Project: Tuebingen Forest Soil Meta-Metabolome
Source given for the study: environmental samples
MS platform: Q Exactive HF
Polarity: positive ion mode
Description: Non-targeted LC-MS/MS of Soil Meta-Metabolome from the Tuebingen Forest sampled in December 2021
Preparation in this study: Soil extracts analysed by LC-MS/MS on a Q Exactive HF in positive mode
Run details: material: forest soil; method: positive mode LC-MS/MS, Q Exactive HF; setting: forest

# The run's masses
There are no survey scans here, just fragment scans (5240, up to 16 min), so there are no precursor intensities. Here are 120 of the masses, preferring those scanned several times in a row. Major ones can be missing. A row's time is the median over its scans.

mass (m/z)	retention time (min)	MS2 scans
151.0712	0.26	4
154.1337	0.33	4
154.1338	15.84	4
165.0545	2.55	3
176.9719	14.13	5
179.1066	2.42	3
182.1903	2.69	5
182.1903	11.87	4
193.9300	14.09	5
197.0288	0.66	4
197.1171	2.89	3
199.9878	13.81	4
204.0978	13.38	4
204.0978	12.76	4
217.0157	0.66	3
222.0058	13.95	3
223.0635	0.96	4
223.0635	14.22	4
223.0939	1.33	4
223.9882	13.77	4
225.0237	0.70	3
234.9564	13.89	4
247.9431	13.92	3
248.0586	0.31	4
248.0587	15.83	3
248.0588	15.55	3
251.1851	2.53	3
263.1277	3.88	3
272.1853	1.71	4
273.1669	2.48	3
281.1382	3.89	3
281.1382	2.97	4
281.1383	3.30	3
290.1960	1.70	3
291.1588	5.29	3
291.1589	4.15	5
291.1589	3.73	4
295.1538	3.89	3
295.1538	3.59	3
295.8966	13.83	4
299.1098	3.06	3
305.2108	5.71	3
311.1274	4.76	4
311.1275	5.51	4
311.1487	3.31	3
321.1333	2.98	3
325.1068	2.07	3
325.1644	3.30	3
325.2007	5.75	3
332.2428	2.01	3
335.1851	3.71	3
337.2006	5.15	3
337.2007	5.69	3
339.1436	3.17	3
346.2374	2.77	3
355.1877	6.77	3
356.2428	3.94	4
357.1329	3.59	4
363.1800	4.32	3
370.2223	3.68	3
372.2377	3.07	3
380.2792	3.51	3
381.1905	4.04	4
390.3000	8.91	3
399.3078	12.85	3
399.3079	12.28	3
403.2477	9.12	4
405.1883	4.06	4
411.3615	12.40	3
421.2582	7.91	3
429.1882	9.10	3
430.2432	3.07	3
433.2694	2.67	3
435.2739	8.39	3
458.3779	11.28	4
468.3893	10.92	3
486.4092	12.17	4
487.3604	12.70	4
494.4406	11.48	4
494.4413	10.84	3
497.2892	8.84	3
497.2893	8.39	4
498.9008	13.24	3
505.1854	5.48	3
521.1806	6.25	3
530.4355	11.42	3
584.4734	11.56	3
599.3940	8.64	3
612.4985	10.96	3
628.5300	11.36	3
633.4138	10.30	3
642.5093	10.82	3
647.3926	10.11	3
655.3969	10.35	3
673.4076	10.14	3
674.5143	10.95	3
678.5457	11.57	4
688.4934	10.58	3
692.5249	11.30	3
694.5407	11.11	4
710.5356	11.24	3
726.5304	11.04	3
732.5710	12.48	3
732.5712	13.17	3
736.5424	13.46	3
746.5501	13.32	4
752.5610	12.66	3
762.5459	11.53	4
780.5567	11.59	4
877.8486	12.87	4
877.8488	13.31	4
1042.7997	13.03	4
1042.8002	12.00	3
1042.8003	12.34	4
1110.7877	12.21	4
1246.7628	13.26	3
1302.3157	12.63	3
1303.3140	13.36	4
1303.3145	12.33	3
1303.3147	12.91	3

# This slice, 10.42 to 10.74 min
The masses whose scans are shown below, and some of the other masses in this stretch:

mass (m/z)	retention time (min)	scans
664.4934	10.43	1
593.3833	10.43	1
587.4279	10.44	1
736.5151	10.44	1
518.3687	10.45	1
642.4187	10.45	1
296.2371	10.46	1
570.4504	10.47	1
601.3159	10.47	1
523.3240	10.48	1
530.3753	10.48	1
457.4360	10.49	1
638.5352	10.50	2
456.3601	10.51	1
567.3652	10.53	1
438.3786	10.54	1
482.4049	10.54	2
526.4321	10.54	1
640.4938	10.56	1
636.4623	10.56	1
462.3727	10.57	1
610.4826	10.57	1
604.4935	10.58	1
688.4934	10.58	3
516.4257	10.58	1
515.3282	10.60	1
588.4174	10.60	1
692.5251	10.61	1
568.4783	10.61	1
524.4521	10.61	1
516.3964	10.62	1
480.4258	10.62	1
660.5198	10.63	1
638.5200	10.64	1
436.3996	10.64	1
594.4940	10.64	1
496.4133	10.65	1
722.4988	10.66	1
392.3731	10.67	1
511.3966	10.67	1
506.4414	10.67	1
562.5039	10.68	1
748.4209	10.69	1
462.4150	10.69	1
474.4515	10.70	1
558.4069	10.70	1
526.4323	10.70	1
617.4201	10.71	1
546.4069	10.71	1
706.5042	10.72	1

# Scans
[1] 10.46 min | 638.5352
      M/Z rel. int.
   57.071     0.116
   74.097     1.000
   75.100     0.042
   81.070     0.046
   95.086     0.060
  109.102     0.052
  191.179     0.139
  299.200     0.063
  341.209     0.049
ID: Ion formula probably C38H72NO6+.
Peaks:
57.071: C4H9+
81.070: C6H9+
95.086: C7H11+
109.102: C8H13+
191.179: C14H23+
299.200: C20H27O2+

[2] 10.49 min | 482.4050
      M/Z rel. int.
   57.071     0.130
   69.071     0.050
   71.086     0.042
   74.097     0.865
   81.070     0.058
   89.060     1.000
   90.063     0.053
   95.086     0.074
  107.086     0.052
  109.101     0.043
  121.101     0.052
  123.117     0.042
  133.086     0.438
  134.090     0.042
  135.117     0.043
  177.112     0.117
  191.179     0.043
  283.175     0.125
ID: Composition C25H56NO7+; not identified further. Likely class: Organooxygen compounds. A better scan would help confirm this.
Peaks:
57.071: C4H9+
69.071: C5H9+
71.086: C5H11+
81.070: C6H9+
95.086: C7H11+
107.086: C8H11+
109.101: C8H13+
123.117: C9H15+
191.179: C14H23+
283.175: C12H27O7+

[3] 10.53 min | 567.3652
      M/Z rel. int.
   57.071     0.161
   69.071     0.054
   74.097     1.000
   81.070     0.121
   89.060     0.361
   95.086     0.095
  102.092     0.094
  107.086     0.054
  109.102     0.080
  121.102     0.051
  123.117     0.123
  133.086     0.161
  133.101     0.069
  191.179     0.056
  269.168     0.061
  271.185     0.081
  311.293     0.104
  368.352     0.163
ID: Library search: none. No formula scored well. By mass alone: 123.117 C9H15+, 109.102 C8H13+, 107.086 C8H11+, 102.092 C5H12NO+, 95.086 C7H11+, 89.060 C4H9O2+, 81.070 C6H9+.

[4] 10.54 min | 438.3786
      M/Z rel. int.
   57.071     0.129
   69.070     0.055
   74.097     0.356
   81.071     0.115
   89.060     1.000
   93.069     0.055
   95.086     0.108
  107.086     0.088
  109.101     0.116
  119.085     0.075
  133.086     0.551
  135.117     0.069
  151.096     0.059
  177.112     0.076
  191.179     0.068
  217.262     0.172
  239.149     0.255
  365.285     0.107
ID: Composition C23H52NO6+; not identified further. Likely class: Organooxygen compounds.
Peaks:
57.071: C4H9+
69.070: C5H9+
81.071: C6H9+
93.069: C7H9+
95.086: C7H11+
107.086: C8H11+
109.101: C8H13+
119.085: C9H11+
151.096: C6H15O4+
191.179: C14H23+
239.149: C10H23O6+

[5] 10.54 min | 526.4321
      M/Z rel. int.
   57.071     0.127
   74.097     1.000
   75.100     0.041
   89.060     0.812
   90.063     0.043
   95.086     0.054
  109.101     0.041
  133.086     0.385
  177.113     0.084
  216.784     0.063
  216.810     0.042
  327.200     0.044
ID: Ion formula probably C27H60NO8+. Likely class: Organooxygen compounds.
Peaks:
57.071: C4H9+
95.086: C7H11+
109.101: C8H13+

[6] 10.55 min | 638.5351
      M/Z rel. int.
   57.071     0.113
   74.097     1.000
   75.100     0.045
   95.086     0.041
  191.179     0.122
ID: Ion formula probably C38H72NO6+.
Peaks:
57.071: C4H9+
95.086: C7H11+
191.179: C14H23+

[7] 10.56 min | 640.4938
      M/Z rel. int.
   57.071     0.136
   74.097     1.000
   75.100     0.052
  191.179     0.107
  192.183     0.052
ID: Composition C40H66NO5+; not identified further.
Peaks:
57.071: C4H9+
191.179: C14H23+

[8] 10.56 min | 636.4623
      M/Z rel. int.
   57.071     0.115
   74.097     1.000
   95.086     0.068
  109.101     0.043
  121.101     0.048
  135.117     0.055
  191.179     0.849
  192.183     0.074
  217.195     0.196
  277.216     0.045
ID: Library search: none. No formula scored well. By mass alone: 95.086 C7H11+.

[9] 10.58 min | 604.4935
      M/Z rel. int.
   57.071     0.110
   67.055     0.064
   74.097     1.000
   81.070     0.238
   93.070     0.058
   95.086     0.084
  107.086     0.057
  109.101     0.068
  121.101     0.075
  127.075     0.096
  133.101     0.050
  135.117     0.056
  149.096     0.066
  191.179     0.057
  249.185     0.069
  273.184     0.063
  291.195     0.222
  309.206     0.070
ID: Ion formula probably C37H66NO5+.
Peaks:
57.071: C4H9+
67.055: C5H7+
74.097: C4H12N+
81.070: C6H9+
93.070: C7H9+
95.086: C7H11+
107.086: C8H11+
109.101: C8H13+
127.075: C7H11O2+
191.179: C14H23+
249.185: C16H25O2+
273.184: C18H25O2+
291.195: C18H27O3+
309.206: C18H29O4+

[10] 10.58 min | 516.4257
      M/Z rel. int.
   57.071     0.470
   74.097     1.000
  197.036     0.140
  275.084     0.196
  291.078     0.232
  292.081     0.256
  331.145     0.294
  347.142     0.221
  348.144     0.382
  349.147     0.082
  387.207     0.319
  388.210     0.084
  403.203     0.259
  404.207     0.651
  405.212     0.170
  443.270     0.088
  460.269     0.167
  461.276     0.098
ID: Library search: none. No formula scored well.

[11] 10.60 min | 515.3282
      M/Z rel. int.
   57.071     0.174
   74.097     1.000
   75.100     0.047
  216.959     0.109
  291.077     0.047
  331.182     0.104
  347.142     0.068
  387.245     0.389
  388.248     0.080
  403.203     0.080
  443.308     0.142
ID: Ion formula probably C31H48O4P+. A better scan would help confirm this. Much of the strong signal is not assigned to this ion.

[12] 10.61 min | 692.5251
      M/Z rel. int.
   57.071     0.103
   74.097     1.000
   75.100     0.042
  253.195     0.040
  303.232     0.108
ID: Ion formula probably C44H70NO5+.
Peaks:
57.071: C4H9+
253.195: C19H25+
303.232: C20H31O2+

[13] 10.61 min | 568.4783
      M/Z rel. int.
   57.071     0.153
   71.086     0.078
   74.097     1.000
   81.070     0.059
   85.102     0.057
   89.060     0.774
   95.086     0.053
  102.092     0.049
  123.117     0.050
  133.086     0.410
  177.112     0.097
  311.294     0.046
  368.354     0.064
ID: Ion formula probably C30H66NO8+. Another ion of the same compound would help confirm this.
Peaks:
57.071: C4H9+
71.086: C5H11+
74.097: C4H12N+
81.070: C6H9+
85.102: C6H13+
95.086: C7H11+
102.092: C5H12NO+
123.117: C9H15+
311.294: C20H39O2+

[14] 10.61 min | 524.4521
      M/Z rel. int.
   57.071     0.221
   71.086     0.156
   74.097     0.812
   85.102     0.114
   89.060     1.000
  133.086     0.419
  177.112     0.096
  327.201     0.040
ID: Composition C28H62NO7+; not identified further. Likely class: Organooxygen compounds.
Peaks:
57.071: C4H9+
71.086: C5H11+
85.102: C6H13+

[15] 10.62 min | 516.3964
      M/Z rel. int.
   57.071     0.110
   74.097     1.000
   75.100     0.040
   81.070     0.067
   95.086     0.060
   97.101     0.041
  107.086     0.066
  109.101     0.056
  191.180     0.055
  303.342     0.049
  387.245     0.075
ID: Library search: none. No formula scored well. By mass alone: 109.101 C8H13+, 107.086 C8H11+, 95.086 C7H11+, 81.070 C6H9+.

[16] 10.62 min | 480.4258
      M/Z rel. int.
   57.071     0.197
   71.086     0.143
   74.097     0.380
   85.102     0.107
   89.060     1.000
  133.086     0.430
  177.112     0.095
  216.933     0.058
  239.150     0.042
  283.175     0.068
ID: Composition C26H58NO6+; not identified further. Likely class: Organooxygen compounds.
Peaks:
57.071: C4H9+
71.086: C5H11+
85.102: C6H13+
239.150: C10H23O6+

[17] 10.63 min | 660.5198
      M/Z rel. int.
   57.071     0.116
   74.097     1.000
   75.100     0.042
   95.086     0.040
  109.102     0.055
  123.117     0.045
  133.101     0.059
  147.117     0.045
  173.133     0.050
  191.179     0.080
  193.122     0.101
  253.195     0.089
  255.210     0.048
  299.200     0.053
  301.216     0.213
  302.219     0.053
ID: Composition C40H70NO6+; not identified further.
Peaks:
57.071: C4H9+
95.086: C7H11+
109.102: C8H13+
123.117: C9H15+
191.179: C14H23+
193.122: C12H17O2+
253.195: C19H25+
299.200: C20H27O2+
301.216: C20H29O2+

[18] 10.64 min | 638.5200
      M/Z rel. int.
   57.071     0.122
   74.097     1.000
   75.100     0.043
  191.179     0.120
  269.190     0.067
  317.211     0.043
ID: Composition C34H72NO9+; not identified further. Likely class: Organooxygen compounds. A better scan would help confirm this.
Peaks:
57.071: C4H9+
191.179: C14H23+
269.190: C19H25O+
317.211: C20H29O3+

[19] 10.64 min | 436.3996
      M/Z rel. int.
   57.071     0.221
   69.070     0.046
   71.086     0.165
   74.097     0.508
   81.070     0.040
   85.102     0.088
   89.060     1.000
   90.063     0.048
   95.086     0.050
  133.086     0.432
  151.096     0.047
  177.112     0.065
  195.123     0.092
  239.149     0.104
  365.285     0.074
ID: Composition C24H54NO5+; not identified further. Likely class: Organooxygen compounds.
Peaks:
57.071: C4H9+
69.070: C5H9+
71.086: C5H11+
81.070: C6H9+
85.102: C6H13+
95.086: C7H11+
151.096: C6H15O4+
195.123: C8H19O5+

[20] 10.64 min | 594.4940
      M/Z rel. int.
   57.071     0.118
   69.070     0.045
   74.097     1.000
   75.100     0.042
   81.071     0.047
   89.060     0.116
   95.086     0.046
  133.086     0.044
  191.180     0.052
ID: Ion formula probably C32H68NO8+. Another ion of the same compound would help confirm this.
Peaks:
57.071: C4H9+
69.070: C5H9+
74.097: C4H12N+
81.071: C6H9+
95.086: C7H11+
191.180: C14H23+

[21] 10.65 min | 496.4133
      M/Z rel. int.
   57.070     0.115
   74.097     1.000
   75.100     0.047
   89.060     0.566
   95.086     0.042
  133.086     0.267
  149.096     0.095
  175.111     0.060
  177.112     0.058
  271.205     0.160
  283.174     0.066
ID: Ion formula probably C31H55NNaO2+. Another ion of the same compound would help confirm this.
Peaks:
57.070: C4H9+
74.097: C4H12N+
95.086: C7H11+
175.111: C12H15O+

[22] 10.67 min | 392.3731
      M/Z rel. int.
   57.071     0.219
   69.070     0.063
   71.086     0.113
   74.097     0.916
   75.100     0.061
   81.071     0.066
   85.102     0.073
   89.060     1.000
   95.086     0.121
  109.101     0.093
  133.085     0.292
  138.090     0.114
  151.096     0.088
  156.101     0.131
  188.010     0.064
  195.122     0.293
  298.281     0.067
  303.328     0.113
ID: Ion formula probably C22H50NO4+. Likely class: Organooxygen compounds.
Peaks:
57.071: C4H9+
69.070: C5H9+
71.086: C5H11+
81.071: C6H9+
85.102: C6H13+
95.086: C7H11+
109.101: C8H13+
151.096: C6H15O4+

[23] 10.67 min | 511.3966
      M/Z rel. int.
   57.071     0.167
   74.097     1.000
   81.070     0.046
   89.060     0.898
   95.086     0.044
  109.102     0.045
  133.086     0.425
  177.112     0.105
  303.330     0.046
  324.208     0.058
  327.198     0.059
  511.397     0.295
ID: Ion formula probably C33H52NO3+. The selected precursor is its M+1 isotope peak.

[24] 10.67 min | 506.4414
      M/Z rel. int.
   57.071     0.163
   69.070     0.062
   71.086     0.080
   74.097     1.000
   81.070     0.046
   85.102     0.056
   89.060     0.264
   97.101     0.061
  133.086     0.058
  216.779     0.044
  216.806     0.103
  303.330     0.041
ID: Ion formula probably C28H60NO6+.
Peaks:
57.071: C4H9+
69.070: C5H9+
71.086: C5H11+
81.070: C6H9+
85.102: C6H13+
97.101: C7H13+

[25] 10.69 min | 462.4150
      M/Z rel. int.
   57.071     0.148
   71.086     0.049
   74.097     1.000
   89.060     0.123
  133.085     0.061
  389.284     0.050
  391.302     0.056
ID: Ion formula probably C26H56NO5+.
Peaks:
57.071: C4H9+
71.086: C5H11+

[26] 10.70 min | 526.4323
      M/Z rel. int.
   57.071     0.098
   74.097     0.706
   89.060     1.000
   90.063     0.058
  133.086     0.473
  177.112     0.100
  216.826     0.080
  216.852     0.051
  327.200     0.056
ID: Ion formula probably C27H60NO8+. Likely class: Organooxygen compounds.
Peaks:
57.071: C4H9+

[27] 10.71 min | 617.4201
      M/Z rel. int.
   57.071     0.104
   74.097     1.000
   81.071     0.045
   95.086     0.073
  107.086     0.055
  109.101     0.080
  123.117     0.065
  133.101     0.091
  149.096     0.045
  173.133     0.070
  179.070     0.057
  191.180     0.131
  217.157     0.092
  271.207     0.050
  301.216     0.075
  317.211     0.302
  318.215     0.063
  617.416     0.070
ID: Ion formula probably C40H57O5+. Another ion of the same compound would help confirm this. Much of the strong signal is not assigned to this ion.

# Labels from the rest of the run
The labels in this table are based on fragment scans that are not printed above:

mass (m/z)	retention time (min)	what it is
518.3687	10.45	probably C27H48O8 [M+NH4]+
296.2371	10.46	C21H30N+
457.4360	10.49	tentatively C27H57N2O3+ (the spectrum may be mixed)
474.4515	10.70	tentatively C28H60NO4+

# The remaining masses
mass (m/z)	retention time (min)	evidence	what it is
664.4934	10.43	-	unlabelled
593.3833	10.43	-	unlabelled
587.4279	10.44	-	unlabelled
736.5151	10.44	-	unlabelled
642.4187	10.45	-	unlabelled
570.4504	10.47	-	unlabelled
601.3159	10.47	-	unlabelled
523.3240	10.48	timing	probably [M+Na]+ of the molecule that gives 518.3687 (C27H48O8)
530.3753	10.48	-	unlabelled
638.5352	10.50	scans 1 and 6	tentatively C38H72NO6+
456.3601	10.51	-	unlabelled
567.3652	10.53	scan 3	unlabelled
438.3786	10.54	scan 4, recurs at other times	C23H52NO6+ (perhaps background, or a peak's tail)
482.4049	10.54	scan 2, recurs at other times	probably C25H56NO7+ (perhaps background, or a peak's tail)
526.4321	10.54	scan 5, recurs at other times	tentatively C27H60NO8+ (perhaps background, or a peak's tail)
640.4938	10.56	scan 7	C40H66NO5+
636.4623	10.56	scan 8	unlabelled
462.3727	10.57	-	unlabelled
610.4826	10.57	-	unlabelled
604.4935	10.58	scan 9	tentatively C37H66NO5+
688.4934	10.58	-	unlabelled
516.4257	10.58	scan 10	unlabelled
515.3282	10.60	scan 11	tentatively C31H48O4P+ (the spectrum may be mixed)
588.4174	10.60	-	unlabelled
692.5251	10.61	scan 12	tentatively C44H70NO5+
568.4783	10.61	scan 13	tentatively C30H66NO8+
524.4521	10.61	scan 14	C28H62NO7+
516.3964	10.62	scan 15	unlabelled
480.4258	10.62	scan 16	C26H58NO6+
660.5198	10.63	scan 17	C40H70NO6+
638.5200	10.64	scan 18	probably C34H72NO9+
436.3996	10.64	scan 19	C24H54NO5+
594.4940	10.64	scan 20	tentatively C32H68NO8+
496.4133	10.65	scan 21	tentatively C31H55NNaO2+
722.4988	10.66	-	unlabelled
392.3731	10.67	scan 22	tentatively C22H50NO4+
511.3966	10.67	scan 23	perhaps an isotope peak of C33H52NO3+
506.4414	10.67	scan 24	tentatively C28H60NO6+
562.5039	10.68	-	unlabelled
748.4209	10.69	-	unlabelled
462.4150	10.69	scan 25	tentatively C26H56NO5+
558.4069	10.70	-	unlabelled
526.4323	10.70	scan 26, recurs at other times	tentatively C27H60NO8+ (perhaps background, or a peak's tail)
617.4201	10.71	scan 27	tentatively C40H57O5+ (the spectrum may be mixed)
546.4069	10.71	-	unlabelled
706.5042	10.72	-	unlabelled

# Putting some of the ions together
- At 10.45 min, 2 masses probably come from one molecule, C27H48O8: 518.3687 [M+NH4]+ and 523.3240 [M+Na]+.